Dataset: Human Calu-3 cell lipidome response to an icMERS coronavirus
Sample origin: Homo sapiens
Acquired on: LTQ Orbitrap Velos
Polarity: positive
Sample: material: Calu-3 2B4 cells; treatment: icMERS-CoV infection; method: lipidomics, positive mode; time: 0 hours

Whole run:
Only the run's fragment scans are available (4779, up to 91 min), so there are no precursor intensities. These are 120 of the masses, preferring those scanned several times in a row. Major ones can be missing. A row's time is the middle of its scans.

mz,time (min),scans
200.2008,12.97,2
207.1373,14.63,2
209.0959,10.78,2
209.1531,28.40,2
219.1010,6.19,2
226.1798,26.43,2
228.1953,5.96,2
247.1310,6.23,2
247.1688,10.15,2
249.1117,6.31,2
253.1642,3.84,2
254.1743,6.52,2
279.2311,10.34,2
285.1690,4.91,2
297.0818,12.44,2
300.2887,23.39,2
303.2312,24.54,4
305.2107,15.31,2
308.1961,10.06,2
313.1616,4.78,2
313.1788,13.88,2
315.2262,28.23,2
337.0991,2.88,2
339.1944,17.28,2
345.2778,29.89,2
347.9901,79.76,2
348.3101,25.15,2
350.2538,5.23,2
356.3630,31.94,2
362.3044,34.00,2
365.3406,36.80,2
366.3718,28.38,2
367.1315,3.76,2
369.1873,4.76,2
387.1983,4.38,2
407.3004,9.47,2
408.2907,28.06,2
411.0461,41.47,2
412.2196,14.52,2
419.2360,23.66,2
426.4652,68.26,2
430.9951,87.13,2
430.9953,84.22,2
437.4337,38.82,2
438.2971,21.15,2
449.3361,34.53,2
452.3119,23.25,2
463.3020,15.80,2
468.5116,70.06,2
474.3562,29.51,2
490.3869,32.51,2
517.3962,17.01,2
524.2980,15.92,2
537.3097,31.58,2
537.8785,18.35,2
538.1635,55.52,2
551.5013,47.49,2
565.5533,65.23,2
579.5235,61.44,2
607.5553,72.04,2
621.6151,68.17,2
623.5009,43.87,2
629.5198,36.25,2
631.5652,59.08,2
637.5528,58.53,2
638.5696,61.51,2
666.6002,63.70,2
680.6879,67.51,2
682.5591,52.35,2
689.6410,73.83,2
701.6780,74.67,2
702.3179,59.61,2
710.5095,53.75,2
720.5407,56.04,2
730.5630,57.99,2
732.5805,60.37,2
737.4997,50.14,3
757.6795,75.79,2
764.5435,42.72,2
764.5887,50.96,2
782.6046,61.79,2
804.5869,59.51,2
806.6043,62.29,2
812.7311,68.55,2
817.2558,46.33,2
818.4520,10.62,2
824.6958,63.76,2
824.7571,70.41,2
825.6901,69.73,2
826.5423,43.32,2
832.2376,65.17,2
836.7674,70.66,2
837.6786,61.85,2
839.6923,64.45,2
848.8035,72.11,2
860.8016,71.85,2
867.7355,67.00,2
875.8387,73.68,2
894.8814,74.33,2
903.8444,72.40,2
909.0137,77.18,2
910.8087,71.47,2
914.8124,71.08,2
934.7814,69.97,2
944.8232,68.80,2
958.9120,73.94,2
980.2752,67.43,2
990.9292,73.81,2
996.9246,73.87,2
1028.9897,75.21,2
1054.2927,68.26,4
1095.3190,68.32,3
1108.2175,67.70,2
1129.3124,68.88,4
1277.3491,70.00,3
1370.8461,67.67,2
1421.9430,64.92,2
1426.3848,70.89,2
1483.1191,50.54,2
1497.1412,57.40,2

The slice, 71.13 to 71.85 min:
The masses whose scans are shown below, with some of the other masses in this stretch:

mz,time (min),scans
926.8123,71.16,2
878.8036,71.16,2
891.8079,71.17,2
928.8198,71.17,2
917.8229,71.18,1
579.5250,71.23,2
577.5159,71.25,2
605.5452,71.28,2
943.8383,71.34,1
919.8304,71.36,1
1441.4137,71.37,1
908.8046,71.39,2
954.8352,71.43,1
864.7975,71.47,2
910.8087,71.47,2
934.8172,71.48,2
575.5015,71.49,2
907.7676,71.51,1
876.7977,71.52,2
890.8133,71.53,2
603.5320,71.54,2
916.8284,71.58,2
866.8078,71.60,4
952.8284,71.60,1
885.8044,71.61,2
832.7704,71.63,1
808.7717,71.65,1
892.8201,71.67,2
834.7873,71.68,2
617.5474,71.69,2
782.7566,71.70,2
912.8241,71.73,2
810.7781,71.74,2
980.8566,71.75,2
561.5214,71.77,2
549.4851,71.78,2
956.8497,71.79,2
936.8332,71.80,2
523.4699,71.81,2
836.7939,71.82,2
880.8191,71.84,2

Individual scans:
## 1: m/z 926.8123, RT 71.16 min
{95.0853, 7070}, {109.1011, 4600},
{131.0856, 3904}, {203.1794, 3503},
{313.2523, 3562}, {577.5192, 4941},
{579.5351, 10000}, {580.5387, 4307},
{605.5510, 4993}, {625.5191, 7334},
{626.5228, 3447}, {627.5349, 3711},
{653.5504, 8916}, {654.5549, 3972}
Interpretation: Level 3: TG 56:5 | C59H104O6 | [M+NH4]+.

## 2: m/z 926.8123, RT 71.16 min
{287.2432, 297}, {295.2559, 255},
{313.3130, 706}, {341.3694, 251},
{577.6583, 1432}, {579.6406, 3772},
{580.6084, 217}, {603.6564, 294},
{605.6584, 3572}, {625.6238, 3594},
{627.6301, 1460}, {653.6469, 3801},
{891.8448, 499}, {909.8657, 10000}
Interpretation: Ion formula probably C59H108NO6+.

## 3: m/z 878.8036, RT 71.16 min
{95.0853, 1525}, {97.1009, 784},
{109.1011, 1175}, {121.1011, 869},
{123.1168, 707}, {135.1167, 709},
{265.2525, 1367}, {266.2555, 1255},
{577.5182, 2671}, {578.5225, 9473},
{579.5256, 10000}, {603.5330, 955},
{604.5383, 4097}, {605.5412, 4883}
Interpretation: Low-mass fragments fit 135.1167 C10H15+, 121.1011 C9H13+, 109.1011 C8H13+, 97.1009 C7H13+, 95.0853 C7H11+. Formula: undetermined. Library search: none.

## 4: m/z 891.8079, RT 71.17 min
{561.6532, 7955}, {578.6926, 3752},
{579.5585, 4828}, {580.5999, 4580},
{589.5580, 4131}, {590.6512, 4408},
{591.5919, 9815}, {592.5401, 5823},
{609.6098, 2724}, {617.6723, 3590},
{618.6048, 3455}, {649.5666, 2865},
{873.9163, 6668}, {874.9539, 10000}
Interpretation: Ion formula probably C55H107N2O6+. This ion alone may not settle the call.

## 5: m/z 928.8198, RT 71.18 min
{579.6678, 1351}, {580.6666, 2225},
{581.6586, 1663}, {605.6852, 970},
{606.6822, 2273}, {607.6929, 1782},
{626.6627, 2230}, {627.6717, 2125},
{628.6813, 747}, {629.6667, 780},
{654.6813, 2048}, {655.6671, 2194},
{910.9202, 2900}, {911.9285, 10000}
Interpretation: Ion formula probably C59H108NO6+. What was isolated is the M+2 isotope of that ion.

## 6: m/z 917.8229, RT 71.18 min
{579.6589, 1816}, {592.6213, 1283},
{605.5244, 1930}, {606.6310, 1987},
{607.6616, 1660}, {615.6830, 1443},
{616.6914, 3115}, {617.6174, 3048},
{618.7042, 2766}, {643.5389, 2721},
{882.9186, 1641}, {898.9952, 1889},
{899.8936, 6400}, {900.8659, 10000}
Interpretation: Ion formula probably C57H109N2O6+. This scan alone may not settle the call.

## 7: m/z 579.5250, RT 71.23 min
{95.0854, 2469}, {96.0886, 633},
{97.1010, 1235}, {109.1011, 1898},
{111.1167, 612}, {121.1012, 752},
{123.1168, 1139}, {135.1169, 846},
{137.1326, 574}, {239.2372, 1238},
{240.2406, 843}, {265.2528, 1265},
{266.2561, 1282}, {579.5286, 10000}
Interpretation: Low-mass fragments fit 135.1169 C10H15+, 123.1168 C9H15+, 109.1011 C8H13+, 97.1010 C7H13+, 95.0854 C7H11+. Formula: undetermined. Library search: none.

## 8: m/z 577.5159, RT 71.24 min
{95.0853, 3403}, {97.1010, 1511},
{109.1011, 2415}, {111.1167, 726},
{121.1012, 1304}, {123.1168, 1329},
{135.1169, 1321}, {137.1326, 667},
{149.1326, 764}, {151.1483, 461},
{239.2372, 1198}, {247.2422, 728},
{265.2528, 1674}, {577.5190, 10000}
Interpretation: Ion formula C37H69O4+; adduct and structure open.

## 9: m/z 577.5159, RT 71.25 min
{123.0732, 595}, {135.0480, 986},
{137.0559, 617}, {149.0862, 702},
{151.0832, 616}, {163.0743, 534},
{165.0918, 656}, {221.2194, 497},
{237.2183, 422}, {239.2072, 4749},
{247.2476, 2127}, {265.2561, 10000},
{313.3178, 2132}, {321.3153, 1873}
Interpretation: Ion formula probably C37H69O4+.

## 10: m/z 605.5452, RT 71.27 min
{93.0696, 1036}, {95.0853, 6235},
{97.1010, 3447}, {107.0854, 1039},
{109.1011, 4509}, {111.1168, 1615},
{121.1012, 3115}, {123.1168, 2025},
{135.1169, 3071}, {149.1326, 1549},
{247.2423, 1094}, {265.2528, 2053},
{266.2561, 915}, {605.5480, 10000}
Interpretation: Likely formula C39H74O5 ([M+H-H2O]+, ion C39H73O4+).

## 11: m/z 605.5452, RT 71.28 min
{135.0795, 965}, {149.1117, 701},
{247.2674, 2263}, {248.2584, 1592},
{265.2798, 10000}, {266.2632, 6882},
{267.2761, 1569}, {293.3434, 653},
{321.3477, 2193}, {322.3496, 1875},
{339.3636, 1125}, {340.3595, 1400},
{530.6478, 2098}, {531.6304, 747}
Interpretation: Ion formula C39H73O4+; adduct and structure open. This scan alone may not settle the call.

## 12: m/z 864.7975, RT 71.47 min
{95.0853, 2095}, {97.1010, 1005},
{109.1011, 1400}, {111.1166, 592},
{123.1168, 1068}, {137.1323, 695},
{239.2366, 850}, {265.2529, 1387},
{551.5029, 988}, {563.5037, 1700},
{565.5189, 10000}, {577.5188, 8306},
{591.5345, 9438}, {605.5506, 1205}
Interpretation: triacylglycerol; TG 51:1; C54H102O6; [M+NH4]+. Sum composition; the individual chains are not resolved.

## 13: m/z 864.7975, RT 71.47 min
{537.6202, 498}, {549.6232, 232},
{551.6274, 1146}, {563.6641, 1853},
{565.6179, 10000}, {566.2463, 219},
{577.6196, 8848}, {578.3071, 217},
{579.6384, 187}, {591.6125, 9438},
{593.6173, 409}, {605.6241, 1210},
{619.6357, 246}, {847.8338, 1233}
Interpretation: Ion formula C54H106NO6+; adduct and structure open. This scan alone may not settle the call.

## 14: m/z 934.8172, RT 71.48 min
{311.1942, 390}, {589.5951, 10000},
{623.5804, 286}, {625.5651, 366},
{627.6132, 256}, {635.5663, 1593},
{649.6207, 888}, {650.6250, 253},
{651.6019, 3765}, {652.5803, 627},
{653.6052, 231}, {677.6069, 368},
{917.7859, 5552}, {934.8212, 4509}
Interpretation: Ion formula probably C61H108NO5+. This scan alone may not settle the call.

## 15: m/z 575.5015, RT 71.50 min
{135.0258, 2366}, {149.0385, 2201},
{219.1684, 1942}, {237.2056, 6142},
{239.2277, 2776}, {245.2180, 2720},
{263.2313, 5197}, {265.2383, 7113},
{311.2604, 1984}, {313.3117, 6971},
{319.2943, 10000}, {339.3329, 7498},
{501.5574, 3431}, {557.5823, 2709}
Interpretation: Ion formula probably C37H67O4+.

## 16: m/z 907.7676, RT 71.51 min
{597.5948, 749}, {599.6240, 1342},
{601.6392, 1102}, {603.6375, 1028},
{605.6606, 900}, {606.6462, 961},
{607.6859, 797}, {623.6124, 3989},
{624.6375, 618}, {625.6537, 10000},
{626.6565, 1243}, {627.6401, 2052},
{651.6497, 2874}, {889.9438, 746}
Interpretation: Ion formula C57H104NaO6+; adduct and structure open. This scan alone may not settle the call.

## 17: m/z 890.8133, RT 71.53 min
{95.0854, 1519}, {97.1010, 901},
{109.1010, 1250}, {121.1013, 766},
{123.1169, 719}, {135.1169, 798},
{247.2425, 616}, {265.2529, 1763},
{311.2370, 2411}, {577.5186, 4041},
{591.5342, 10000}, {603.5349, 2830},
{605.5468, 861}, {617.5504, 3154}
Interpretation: Lipid: TG 53:2 (C56H104O6, [M+NH4]+).

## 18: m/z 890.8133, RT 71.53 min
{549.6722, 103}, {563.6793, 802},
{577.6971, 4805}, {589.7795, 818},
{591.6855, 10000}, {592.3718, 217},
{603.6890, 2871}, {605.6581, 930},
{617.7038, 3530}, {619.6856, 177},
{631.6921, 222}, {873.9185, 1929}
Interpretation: Ion formula C56H108NO6+; adduct and structure open. This scan alone may not settle the call.

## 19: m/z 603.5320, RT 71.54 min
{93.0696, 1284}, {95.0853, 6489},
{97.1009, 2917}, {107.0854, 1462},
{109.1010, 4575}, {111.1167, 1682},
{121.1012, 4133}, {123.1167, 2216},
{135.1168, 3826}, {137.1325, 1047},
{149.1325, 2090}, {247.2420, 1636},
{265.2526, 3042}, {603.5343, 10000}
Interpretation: Ion formula C39H71O4+; adduct and structure open. Likely class: Glycerolipids.

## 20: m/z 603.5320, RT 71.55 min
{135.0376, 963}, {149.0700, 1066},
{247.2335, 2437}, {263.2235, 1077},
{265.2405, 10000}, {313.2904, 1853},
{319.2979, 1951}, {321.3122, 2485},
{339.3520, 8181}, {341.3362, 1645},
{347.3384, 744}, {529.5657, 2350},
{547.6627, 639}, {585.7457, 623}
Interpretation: Ion formula C39H71O4+; adduct and structure open. This scan alone may not settle the call.

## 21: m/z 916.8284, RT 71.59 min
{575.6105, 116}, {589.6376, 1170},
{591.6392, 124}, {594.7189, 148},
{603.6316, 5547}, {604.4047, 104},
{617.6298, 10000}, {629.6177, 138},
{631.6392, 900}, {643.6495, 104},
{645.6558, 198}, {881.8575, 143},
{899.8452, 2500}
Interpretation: Ion formula probably C58H110NO6+.

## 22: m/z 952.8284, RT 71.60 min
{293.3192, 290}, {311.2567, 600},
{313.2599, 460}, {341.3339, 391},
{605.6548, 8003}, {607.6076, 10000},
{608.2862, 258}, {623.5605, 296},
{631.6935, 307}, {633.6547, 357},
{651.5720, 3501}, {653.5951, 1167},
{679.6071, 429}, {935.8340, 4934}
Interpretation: Ion formula C61H110NO6+; adduct and structure open. This scan alone may not settle the call.

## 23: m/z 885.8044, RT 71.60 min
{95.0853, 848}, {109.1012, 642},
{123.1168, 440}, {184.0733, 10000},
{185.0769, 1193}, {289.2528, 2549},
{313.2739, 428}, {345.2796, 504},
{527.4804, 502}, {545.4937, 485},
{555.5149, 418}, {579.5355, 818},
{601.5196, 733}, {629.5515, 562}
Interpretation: Low-mass fragments fit 109.1012 C8H13+, 95.0853 C7H11+. Formula: undetermined. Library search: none.

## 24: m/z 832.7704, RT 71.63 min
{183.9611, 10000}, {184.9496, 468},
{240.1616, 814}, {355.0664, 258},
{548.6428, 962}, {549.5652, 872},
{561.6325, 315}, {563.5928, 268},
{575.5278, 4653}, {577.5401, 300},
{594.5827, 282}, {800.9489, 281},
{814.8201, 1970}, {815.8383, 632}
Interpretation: Ion formula probably C53H102NO5+. This scan alone may not settle the call. Much of the strong signal is not assigned to this ion.

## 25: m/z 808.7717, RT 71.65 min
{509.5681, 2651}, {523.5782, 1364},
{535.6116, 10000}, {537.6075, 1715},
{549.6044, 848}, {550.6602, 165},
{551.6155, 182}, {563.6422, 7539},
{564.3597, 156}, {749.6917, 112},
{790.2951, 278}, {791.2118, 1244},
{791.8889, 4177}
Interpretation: Ion formula probably C51H102NO5+. This scan alone may not settle the call.

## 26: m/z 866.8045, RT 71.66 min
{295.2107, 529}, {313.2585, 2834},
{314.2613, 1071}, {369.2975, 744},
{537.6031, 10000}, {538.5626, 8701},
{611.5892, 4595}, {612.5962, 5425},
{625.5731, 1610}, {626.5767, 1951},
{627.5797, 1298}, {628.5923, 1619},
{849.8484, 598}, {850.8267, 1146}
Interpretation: Ion formula probably C54H106NO6+. What was isolated is the M+2 isotope of that ion.

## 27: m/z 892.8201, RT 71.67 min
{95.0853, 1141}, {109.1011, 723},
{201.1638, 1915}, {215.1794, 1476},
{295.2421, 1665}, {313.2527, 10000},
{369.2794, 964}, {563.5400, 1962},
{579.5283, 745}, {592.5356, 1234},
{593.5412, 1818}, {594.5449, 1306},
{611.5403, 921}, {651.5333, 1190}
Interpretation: Ion formula probably C56H108NO6+.

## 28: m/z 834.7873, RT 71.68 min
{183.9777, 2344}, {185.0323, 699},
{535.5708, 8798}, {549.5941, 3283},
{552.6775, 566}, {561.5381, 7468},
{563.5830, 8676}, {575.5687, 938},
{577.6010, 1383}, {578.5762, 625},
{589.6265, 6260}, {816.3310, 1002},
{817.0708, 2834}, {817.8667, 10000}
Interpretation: Ion formula probably C53H104NO5+.

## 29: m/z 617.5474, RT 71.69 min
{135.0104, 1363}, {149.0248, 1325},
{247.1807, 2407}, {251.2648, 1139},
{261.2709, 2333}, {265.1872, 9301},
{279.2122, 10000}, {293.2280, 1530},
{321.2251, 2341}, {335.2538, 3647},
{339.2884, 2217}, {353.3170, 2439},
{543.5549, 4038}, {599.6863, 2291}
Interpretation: Ion formula probably C40H73O4+.

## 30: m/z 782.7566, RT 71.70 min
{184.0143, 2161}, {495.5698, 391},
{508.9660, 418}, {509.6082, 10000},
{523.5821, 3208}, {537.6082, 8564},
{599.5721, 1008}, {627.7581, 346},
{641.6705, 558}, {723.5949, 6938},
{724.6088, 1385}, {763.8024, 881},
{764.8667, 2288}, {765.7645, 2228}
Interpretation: Ion formula probably C49H100NO5+. This scan alone may not settle the call.

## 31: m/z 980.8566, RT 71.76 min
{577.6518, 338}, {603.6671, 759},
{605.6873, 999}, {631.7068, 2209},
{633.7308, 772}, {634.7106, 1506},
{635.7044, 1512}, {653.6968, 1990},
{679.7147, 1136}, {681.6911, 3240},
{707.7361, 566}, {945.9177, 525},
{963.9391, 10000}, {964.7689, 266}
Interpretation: Ion formula probably C63H114NO6+. This scan alone may not settle the call.

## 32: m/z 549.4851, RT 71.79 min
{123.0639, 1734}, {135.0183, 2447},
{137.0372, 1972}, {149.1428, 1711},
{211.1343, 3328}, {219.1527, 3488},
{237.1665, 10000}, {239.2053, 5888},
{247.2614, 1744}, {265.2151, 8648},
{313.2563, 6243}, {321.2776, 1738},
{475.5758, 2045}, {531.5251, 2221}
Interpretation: Ion formula C35H65O4+; adduct and structure open. This scan alone may not settle the call.

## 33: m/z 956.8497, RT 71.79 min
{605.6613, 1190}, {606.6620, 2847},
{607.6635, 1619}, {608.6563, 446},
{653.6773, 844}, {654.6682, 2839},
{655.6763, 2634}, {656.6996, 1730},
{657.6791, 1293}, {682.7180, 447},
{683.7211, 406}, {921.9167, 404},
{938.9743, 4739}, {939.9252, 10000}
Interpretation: Ion formula probably C61H112NO6+. What was isolated is the M+2 isotope of that ion.

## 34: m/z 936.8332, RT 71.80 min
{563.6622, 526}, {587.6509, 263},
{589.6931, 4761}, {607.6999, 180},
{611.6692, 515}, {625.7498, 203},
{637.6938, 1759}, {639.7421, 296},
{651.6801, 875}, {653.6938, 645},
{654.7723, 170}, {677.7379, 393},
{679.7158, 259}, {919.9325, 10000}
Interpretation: Ion formula probably C61H110NO5+. This scan alone may not settle the call.

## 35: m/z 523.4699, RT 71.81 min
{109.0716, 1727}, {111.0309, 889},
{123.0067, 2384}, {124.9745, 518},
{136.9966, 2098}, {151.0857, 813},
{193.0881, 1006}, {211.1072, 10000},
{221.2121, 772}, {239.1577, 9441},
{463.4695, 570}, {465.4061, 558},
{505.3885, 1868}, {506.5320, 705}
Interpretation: Ion formula C33H63O4+; adduct and structure open. This scan alone may not settle the call.

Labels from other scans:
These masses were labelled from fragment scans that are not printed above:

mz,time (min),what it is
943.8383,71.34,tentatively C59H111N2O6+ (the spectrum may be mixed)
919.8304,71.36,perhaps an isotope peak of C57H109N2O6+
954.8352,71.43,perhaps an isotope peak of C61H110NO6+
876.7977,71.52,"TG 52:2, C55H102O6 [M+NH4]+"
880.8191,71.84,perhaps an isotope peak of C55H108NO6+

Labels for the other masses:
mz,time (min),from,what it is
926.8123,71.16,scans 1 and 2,"TG 56:5, C59H104O6 [M+NH4]+"
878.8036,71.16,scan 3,unknown
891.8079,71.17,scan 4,tentatively C55H107N2O6+
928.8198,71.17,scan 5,perhaps an isotope peak of C59H108NO6+
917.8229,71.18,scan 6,tentatively C57H109N2O6+
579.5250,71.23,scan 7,unknown
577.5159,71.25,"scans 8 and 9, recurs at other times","C37H69O4+ (perhaps background, or a peak's tail)"
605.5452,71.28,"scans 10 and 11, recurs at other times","probably C39H74O5 [M+H-H2O]+ (perhaps background, or a peak's tail)"
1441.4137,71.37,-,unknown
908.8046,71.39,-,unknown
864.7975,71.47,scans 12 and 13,"TG 51:1, C54H102O6 [M+NH4]+"
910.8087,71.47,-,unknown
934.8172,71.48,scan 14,tentatively C61H108NO5+
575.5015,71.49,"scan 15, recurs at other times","tentatively C37H67O4+ (perhaps background, or a peak's tail)"
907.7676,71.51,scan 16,probably C57H104NaO6+
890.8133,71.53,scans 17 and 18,"TG 53:2, C56H104O6 [M+NH4]+"
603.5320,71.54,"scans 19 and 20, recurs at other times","C39H71O4+ (perhaps background, or a peak's tail)"
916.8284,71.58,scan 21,tentatively C58H110NO6+
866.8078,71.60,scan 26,perhaps an isotope peak of C54H106NO6+
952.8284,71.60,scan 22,probably C61H110NO6+
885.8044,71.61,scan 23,unknown
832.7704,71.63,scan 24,tentatively C53H102NO5+ (the spectrum may be mixed)
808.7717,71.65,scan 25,tentatively C51H102NO5+
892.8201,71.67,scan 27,perhaps an isotope peak of C56H108NO6+
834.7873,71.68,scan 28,tentatively C53H104NO5+
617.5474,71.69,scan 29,tentatively C40H73O4+
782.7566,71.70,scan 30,tentatively C49H100NO5+
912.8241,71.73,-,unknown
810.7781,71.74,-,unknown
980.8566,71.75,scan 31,tentatively C63H114NO6+
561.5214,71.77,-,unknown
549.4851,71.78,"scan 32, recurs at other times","probably C35H65O4+ (perhaps background, or a peak's tail)"
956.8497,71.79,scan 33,perhaps an isotope peak of C61H112NO6+
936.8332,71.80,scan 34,tentatively C61H110NO5+
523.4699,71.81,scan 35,probably C33H63O4+
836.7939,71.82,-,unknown